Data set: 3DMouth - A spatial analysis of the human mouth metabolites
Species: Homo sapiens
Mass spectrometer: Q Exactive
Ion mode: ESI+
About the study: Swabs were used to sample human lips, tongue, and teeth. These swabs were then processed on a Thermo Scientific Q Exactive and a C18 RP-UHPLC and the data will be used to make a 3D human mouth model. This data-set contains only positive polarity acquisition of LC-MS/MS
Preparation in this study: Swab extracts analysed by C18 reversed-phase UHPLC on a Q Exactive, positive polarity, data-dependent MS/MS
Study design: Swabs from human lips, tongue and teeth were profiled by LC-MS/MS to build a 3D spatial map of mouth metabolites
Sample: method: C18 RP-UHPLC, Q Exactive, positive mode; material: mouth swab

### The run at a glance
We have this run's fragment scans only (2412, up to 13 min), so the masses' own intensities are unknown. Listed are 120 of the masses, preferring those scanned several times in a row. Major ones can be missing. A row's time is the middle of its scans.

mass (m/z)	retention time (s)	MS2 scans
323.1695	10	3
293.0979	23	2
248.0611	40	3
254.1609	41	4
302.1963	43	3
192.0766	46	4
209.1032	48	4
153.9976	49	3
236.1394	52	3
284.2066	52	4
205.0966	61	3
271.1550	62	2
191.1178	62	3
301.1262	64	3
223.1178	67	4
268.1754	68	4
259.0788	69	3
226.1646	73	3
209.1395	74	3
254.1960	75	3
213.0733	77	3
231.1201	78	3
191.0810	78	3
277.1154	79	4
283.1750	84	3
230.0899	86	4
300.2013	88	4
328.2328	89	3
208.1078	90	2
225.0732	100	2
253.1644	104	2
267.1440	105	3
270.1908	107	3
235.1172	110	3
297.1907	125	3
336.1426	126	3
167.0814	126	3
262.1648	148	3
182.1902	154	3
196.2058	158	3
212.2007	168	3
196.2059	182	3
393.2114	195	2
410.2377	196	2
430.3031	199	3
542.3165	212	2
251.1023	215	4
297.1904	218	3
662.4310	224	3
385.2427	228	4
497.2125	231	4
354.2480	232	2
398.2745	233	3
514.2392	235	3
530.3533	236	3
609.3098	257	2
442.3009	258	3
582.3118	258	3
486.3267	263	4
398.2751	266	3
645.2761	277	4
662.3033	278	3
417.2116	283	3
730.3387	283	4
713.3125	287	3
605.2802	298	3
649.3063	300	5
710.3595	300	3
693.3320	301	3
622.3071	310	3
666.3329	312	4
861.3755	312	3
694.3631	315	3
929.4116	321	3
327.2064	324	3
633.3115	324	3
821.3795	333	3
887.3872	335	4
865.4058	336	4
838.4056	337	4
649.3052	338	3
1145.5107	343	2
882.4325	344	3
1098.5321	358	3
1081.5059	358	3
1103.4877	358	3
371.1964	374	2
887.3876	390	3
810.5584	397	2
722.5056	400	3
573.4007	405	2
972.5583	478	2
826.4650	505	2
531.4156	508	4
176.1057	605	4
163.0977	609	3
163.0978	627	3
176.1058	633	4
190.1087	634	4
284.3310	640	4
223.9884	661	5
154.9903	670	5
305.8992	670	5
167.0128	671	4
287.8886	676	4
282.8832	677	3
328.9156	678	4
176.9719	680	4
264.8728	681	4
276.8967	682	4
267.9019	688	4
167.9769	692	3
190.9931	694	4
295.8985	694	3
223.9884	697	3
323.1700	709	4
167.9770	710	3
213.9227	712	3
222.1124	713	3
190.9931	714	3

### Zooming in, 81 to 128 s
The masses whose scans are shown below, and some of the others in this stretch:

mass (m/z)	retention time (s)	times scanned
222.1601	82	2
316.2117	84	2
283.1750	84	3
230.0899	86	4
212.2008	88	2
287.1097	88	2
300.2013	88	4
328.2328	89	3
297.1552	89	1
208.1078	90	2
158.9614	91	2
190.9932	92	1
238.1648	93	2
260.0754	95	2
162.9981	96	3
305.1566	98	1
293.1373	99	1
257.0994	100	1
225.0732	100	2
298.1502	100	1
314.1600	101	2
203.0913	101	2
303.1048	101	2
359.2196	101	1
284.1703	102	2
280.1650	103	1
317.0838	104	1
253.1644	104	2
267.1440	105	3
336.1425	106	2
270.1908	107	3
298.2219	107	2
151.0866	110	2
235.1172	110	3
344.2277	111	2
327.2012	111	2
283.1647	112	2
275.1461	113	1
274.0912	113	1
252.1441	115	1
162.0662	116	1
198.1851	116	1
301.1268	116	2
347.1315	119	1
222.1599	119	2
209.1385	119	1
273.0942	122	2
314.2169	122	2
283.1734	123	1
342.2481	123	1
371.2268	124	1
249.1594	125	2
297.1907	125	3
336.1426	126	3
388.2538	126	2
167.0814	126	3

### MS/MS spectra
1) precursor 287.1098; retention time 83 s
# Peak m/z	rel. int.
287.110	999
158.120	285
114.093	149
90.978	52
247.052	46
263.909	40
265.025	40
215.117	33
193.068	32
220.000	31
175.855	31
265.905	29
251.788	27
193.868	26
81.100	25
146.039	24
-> Likely inorganic or metal-containing ion. A better scan would help confirm this. Confidence 0.73.

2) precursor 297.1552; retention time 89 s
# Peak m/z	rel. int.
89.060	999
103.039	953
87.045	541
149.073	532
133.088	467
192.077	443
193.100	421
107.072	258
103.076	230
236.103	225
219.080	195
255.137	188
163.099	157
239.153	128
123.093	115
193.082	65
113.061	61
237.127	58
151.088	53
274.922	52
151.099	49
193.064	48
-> Ion C12H25O8+, likely [M+H]+ of C12H24O8; structure open. Confidence 0.82.
Assigned peaks: 113.061 C6H9O2+ | 107.072 C4H11O3+ | 103.076 C5H11O2+ | 103.039 C4H7O3+ | 89.060 C4H9O2+ | 87.045 C4H7O2+

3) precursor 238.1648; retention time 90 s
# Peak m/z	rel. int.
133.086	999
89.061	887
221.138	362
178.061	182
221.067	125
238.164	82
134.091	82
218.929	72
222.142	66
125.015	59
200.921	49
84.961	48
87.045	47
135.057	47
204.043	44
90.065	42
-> [M+NH4]+ of C10H20O5; best candidate, uncertain: 15-Crown-5, C1COCCOCCOCCOCCO1. Confidence 0.59.
Assigned peaks: 238.164 C10H24NO5+ (precursor) | 221.138 C10H21O5+ loss of NH3 | 89.061 C4H9O2+ | 87.045 C4H7O2+
Ranked candidates: 15-Crown-5, C1COCCOCCOCCOCCO1 as [M+NH4]+ (59%) | 2-[2-[2-[2-(2-aminoethoxy)ethoxy]ethoxy]ethoxy]ethanol, NCCOCCOCCOCCOCCO as [M+H]+ (5%) | other (36%)

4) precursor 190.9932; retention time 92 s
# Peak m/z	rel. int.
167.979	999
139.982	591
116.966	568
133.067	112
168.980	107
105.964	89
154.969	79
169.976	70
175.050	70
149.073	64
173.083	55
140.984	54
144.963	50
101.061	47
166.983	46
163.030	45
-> Likely inorganic or metal-containing ion. Confidence 0.80.

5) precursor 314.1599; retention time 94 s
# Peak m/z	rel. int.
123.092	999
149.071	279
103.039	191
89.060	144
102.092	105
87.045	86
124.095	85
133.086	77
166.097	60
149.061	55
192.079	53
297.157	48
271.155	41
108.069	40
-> Ion C16H20N5O2+, likely [M+H]+ of C16H19N5O2; structure open. Another ion of the same compound would help confirm this. Confidence 0.72.
Assigned peaks: 271.155 C15H19N4O+ loss of HNCO | 166.097 C8H12N3O+ | 149.071 C8H9N2O+ | 149.061 C9H9O2+ | 123.092 C7H11N2+ | 102.092 C5H12NO+ | 87.045 C4H7O2+

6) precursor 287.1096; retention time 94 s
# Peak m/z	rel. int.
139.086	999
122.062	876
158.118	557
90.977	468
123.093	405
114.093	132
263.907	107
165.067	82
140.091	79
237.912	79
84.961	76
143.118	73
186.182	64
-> Likely inorganic or metal-containing ion. A better scan would help confirm this. Confidence 0.78.

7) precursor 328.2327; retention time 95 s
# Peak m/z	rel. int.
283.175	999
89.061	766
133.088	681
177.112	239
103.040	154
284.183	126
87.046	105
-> [M+NH4]+ of C14H30O7; best candidate, uncertain: CCOCCOCCOCCOCCOCCOCCO. Confidence 0.61.
Assigned peaks: 283.175 C12H27O7+ loss of C2H7N | 177.112 C8H17O4+ | 103.040 C4H7O3+ | 89.061 C4H9O2+ | 87.046 C4H7O2+
Ranked candidates for C14H30O7 [M+NH4]+: CCOCCOCCOCCOCCOCCOCCO (61%) | other (39%)

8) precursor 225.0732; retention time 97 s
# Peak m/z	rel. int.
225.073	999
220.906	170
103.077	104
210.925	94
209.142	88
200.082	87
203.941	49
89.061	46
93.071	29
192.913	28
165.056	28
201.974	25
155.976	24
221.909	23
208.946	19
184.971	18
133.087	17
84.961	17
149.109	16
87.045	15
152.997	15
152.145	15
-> The ion is C9H14NaO5+. Another ion of the same compound would help confirm this.

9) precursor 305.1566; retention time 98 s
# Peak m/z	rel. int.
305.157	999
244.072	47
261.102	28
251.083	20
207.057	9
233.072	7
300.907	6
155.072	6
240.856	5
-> Best ion formula, uncertain: C12H26NaO7+. A better scan would help confirm this.

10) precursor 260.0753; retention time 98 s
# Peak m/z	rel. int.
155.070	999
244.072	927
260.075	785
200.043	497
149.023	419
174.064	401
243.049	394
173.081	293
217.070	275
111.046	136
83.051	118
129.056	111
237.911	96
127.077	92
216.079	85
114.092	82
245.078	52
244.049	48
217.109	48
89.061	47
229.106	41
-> Ion C9H11N5NaO3+, likely [M+Na]+ of C9H11N5O3; structure open. A better scan would help confirm this. Confidence 0.71.
Assigned peaks: 260.075 C9H11N5NaO3+ (precursor) | 243.049 C9H8N4NaO3+ loss of NH3 | 217.070 C8H10N4NaO2+ loss of HNCO | 200.043 C8H7N3NaO2+ loss of CH4N2O | 129.056 C6H9O3+ | 111.046 C6H7O2+ | 89.061 C4H9O2+ | 83.051 C5H7O+

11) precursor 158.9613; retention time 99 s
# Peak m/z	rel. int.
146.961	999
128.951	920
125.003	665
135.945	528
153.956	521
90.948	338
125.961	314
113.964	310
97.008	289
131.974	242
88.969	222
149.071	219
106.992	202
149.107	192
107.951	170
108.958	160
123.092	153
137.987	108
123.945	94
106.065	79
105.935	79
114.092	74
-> Likely salt cluster ion. Confidence 0.80.

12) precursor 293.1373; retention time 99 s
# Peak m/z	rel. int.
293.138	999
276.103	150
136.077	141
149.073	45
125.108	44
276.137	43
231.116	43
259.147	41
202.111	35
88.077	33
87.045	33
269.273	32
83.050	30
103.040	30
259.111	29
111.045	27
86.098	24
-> Ion C15H18N4NaO+, likely [M+Na]+ of C15H18N4O; structure open. Another ion of the same compound would help confirm this. Confidence 0.71.
Assigned peaks: 293.138 C15H18N4NaO+ (precursor) | 149.073 C8H9N2O+ | 136.077 C8H10NO+ | 125.108 C7H13N2+ | 88.077 C4H10NO+ | 86.098 C5H12N+ | 83.050 C5H7O+

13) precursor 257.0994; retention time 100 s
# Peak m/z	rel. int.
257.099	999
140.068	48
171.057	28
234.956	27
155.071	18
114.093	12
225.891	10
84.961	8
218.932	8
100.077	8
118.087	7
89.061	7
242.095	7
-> The ion is C10H18NaO6+. Another ion of the same compound would help confirm this.

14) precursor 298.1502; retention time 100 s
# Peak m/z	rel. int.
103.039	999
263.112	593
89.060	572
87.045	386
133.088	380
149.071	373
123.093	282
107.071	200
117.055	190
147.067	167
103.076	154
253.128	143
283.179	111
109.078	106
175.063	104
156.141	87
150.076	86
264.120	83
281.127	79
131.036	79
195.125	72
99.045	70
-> Ion C11H24NO8+, likely [M+NH4]+ of C11H20O8; structure open. Another ion of the same compound would help confirm this. Confidence 0.74.
Assigned peaks: 263.112 C11H19O7+ loss of H2O + NH3 | 253.128 C10H21O7+ loss of CH3NO | 117.055 C5H9O3+ | 107.071 C4H11O3+ | 103.076 C5H11O2+ | 103.039 C4H7O3+ | 99.045 C5H7O2+ | 89.060 C4H9O2+ | 87.045 C4H7O2+

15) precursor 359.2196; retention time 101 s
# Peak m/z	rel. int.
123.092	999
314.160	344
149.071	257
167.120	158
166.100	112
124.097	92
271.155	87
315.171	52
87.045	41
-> Best ion formula, uncertain: C18H27N6O2+. Confidence 0.65.
Assigned peaks: 314.160 C16H20N5O2+ loss of C2H7N | 271.155 C15H19N4O+ loss of C3H8N2O | 149.071 C8H9N2O+ | 123.092 C7H11N2+ | 87.045 C4H7O2+

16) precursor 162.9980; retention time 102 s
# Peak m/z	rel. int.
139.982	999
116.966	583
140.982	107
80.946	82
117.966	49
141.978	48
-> Likely inorganic or metal-containing ion. Confidence 0.80.

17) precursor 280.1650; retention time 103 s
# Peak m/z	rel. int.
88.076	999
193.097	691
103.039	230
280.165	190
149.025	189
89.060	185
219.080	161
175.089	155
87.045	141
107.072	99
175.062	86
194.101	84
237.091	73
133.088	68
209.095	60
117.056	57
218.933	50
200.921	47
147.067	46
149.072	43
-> Best ion formula, uncertain: C14H22N3O3+. Confidence 0.52.
Assigned peaks: 280.165 C14H22N3O3+ (precursor) | 193.097 C10H13N2O2+ loss of C4H9NO | 149.072 C8H9N2O+ | 107.072 C4H11O3+ | 103.039 C4H7O3+ | 88.076 C4H10NO+ | 87.045 C4H7O2+

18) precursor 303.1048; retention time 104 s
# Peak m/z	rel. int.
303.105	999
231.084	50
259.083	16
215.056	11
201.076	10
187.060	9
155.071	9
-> Elutes with scan 14, and together they fit one molecule, C11H20O8, as [M+NH4]+ there and [M+Na]+ here. The ion is then C11H20NaO8+.
Assigned peaks: 303.105 C11H20NaO8+ (precursor) | 231.084 C8H16NaO6+ loss of C3H4O2 | 215.056 C9H11O6+ | 187.060 C8H11O5+

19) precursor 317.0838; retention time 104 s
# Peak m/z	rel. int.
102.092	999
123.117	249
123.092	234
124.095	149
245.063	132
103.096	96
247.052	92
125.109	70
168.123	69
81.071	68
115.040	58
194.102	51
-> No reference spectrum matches. No formula scored well. Fragments with one fitting formula: 125.109 C7H13N2+, 123.092 C7H11N2+, 81.071 C6H9+.

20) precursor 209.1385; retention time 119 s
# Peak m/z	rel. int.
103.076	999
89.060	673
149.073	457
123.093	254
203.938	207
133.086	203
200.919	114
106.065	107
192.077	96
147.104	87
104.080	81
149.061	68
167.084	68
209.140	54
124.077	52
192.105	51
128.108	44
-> The ion is C9H21O5+. Possibly formed in the source. Confidence 0.98.
Assigned peaks: 209.140 C9H21O5+ (precursor) | 103.076 C5H11O2+ | 89.060 C4H9O2+

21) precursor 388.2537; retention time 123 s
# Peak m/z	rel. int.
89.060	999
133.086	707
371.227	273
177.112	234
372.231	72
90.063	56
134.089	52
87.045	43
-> [M+NH4]+ of C16H34O9: Octaethylene glycol, OCCOCCOCCOCCOCCOCCOCCOCCO. Confidence 0.90. Likely class: Organooxygen compounds.
Assigned peaks: 371.227 C16H35O9+ loss of NH3 | 177.112 C8H17O4+ (piece *CCOCCOCCOCCO) | 89.060 C4H9O2+ (piece *CCOCCO) | 87.045 C4H7O2+
Ranked candidates for C16H34O9 [M+NH4]+: Octaethylene glycol, OCCOCCOCCOCCOCCOCCOCCOCCO (90%) | other (10%)

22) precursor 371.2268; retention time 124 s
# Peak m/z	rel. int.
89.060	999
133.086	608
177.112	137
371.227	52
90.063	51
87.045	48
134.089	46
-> Elutes with scan 21, and together they fit one molecule, C16H34O9, as [M+NH4]+ there and [M+H]+ here. [M+H]+ of C16H34O9: Octaethylene glycol, OCCOCCOCCOCCOCCOCCOCCOCCO. Confidence 0.92. Likely class: Organooxygen compounds.
Assigned peaks: 371.227 C16H35O9+ (precursor) | 177.112 C8H17O4+ (piece *CCOCCOCCOCCO) | 89.060 C4H9O2+ (piece *CCOCCO) | 87.045 C4H7O2+
Ranked candidates for C16H34O9 [M+H]+: Octaethylene glycol, OCCOCCOCCOCCOCCOCCOCCOCCO (92%) | other (8%)

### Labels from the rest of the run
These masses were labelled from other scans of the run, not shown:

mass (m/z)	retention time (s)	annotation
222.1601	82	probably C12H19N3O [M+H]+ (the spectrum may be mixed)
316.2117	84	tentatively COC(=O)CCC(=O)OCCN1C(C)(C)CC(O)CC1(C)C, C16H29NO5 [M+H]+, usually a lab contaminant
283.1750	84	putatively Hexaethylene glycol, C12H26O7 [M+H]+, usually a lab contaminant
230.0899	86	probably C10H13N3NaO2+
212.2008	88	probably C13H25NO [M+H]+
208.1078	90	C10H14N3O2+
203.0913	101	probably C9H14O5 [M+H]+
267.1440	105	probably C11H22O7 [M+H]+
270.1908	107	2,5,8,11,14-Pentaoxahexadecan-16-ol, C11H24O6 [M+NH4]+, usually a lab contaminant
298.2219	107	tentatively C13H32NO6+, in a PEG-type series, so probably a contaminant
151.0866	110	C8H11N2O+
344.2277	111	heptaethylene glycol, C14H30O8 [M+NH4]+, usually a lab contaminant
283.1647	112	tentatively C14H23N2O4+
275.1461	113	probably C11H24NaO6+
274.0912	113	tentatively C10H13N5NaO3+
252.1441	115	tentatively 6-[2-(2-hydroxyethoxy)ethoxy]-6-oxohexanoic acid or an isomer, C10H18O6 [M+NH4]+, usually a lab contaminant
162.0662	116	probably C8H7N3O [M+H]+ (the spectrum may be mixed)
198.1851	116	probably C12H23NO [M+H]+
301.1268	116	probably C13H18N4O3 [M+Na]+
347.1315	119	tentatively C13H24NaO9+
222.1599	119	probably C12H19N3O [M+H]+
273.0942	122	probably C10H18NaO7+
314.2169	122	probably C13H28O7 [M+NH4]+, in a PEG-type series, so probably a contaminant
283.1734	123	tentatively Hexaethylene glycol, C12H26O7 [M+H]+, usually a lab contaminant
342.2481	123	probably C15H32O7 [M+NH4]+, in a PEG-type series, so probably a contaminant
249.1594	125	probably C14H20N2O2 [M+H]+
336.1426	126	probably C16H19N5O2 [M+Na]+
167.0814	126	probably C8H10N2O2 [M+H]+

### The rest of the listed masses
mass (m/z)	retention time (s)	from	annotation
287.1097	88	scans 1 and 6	probably an inorganic or metal-containing ion
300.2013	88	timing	probably [M+NH4]+ of the molecule that gives 283.1750 (putatively Hexaethylene glycol), usually a lab contaminant
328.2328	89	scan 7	tentatively CCOCCOCCOCCOCCOCCOCCO, C14H30O7 [M+NH4]+, usually a lab contaminant
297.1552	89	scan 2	probably C12H24O8 [M+H]+
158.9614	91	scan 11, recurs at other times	probably a salt cluster ion (perhaps background, or a peak's tail)
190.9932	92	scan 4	probably an inorganic or metal-containing ion
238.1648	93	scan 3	tentatively 15-Crown-5, C10H20O5 [M+NH4]+, usually a lab contaminant
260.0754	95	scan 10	probably C9H11N5O3 [M+Na]+
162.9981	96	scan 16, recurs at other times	probably an inorganic or metal-containing ion (perhaps background, or a peak's tail)
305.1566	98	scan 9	tentatively C12H26NaO7+
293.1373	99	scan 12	probably C15H18N4O [M+Na]+
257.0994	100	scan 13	probably C10H18NaO6+
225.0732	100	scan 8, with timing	probably [M+Na]+ of the molecule that gives 203.0913 (C9H14O5)
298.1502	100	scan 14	probably C11H20O8 [M+NH4]+
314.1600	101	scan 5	probably C16H19N5O2 [M+H]+
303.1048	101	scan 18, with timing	probably [M+Na]+ of the molecule that gives 298.1502 (C11H20O8)
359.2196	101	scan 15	tentatively C18H27N6O2+
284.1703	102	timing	probably [M+NH4]+ of the molecule that gives 267.1440 (C11H22O7)
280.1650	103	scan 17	tentatively C14H22N3O3+
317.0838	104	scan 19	unknown
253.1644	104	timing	probably [M+H]+ of the molecule that gives 270.1908 (2,5,8,11,14-Pentaoxahexadecan-16-ol), usually a lab contaminant
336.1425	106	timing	probably [M+Na]+ of the molecule that gives 314.1600 (C16H19N5O2)
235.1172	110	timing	probably [M+H]+ of the molecule that gives 252.1441 (C10H18O6), usually a lab contaminant
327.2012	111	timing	probably [M+H]+ of the molecule that gives 344.2277 (heptaethylene glycol), usually a lab contaminant
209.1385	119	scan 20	C9H21O5+
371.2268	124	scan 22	Octaethylene glycol, C16H34O9 [M+H]+, usually a lab contaminant
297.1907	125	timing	probably [M+H]+ of the molecule that gives 314.2169 (C13H28O7), in a PEG-type series, so probably a contaminant
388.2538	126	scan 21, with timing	probably [M+NH4]+ of the molecule that gives 371.2268 (Octaethylene glycol), usually a lab contaminant

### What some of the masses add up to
- At 84 s, 2 masses probably come from one molecule, putatively Hexaethylene glycol (C12H26O7), usually a lab contaminant: 283.1750 [M+H]+ and 300.2013 [M+NH4]+.
- At 100 s, 2 masses probably come from one molecule, C11H20O8: 298.1502 [M+NH4]+ and 303.1048 [M+Na]+.
- At 101 s, 2 masses probably come from one molecule, C16H19N5O2: 314.1600 [M+H]+ and 336.1425 [M+Na]+.
- At 101 s, 2 masses probably come from one molecule, C9H14O5: 203.0913 [M+H]+ and 225.0732 [M+Na]+.
- At 105 s, 2 masses probably come from one molecule, C11H22O7: 267.1440 [M+H]+ and 284.1703 [M+NH4]+.
- At 107 s, 2 masses probably come from one molecule, 2,5,8,11,14-Pentaoxahexadecan-16-ol (C11H24O6), usually a lab contaminant: 270.1908 [M+NH4]+ and 253.1644 [M+H]+.
- At 111 s, 2 masses probably come from one molecule, heptaethylene glycol (C14H30O8), usually a lab contaminant: 344.2277 [M+NH4]+ and 327.2012 [M+H]+.
- At 115 s, 2 masses probably come from one molecule, tentatively 6-[2-(2-hydroxyethoxy)ethoxy]-6-oxohexanoic acid or an isomer (C10H18O6), usually a lab contaminant: 252.1441 [M+NH4]+ and 235.1172 [M+H]+.
- At 122 s, 2 masses probably come from one molecule, C13H28O7, in a PEG-type series, so probably a contaminant: 314.2169 [M+NH4]+ and 297.1907 [M+H]+.
- At 124 s, 2 masses probably come from one molecule, Octaethylene glycol (C16H34O9), usually a lab contaminant: 371.2268 [M+H]+ and 388.2538 [M+NH4]+.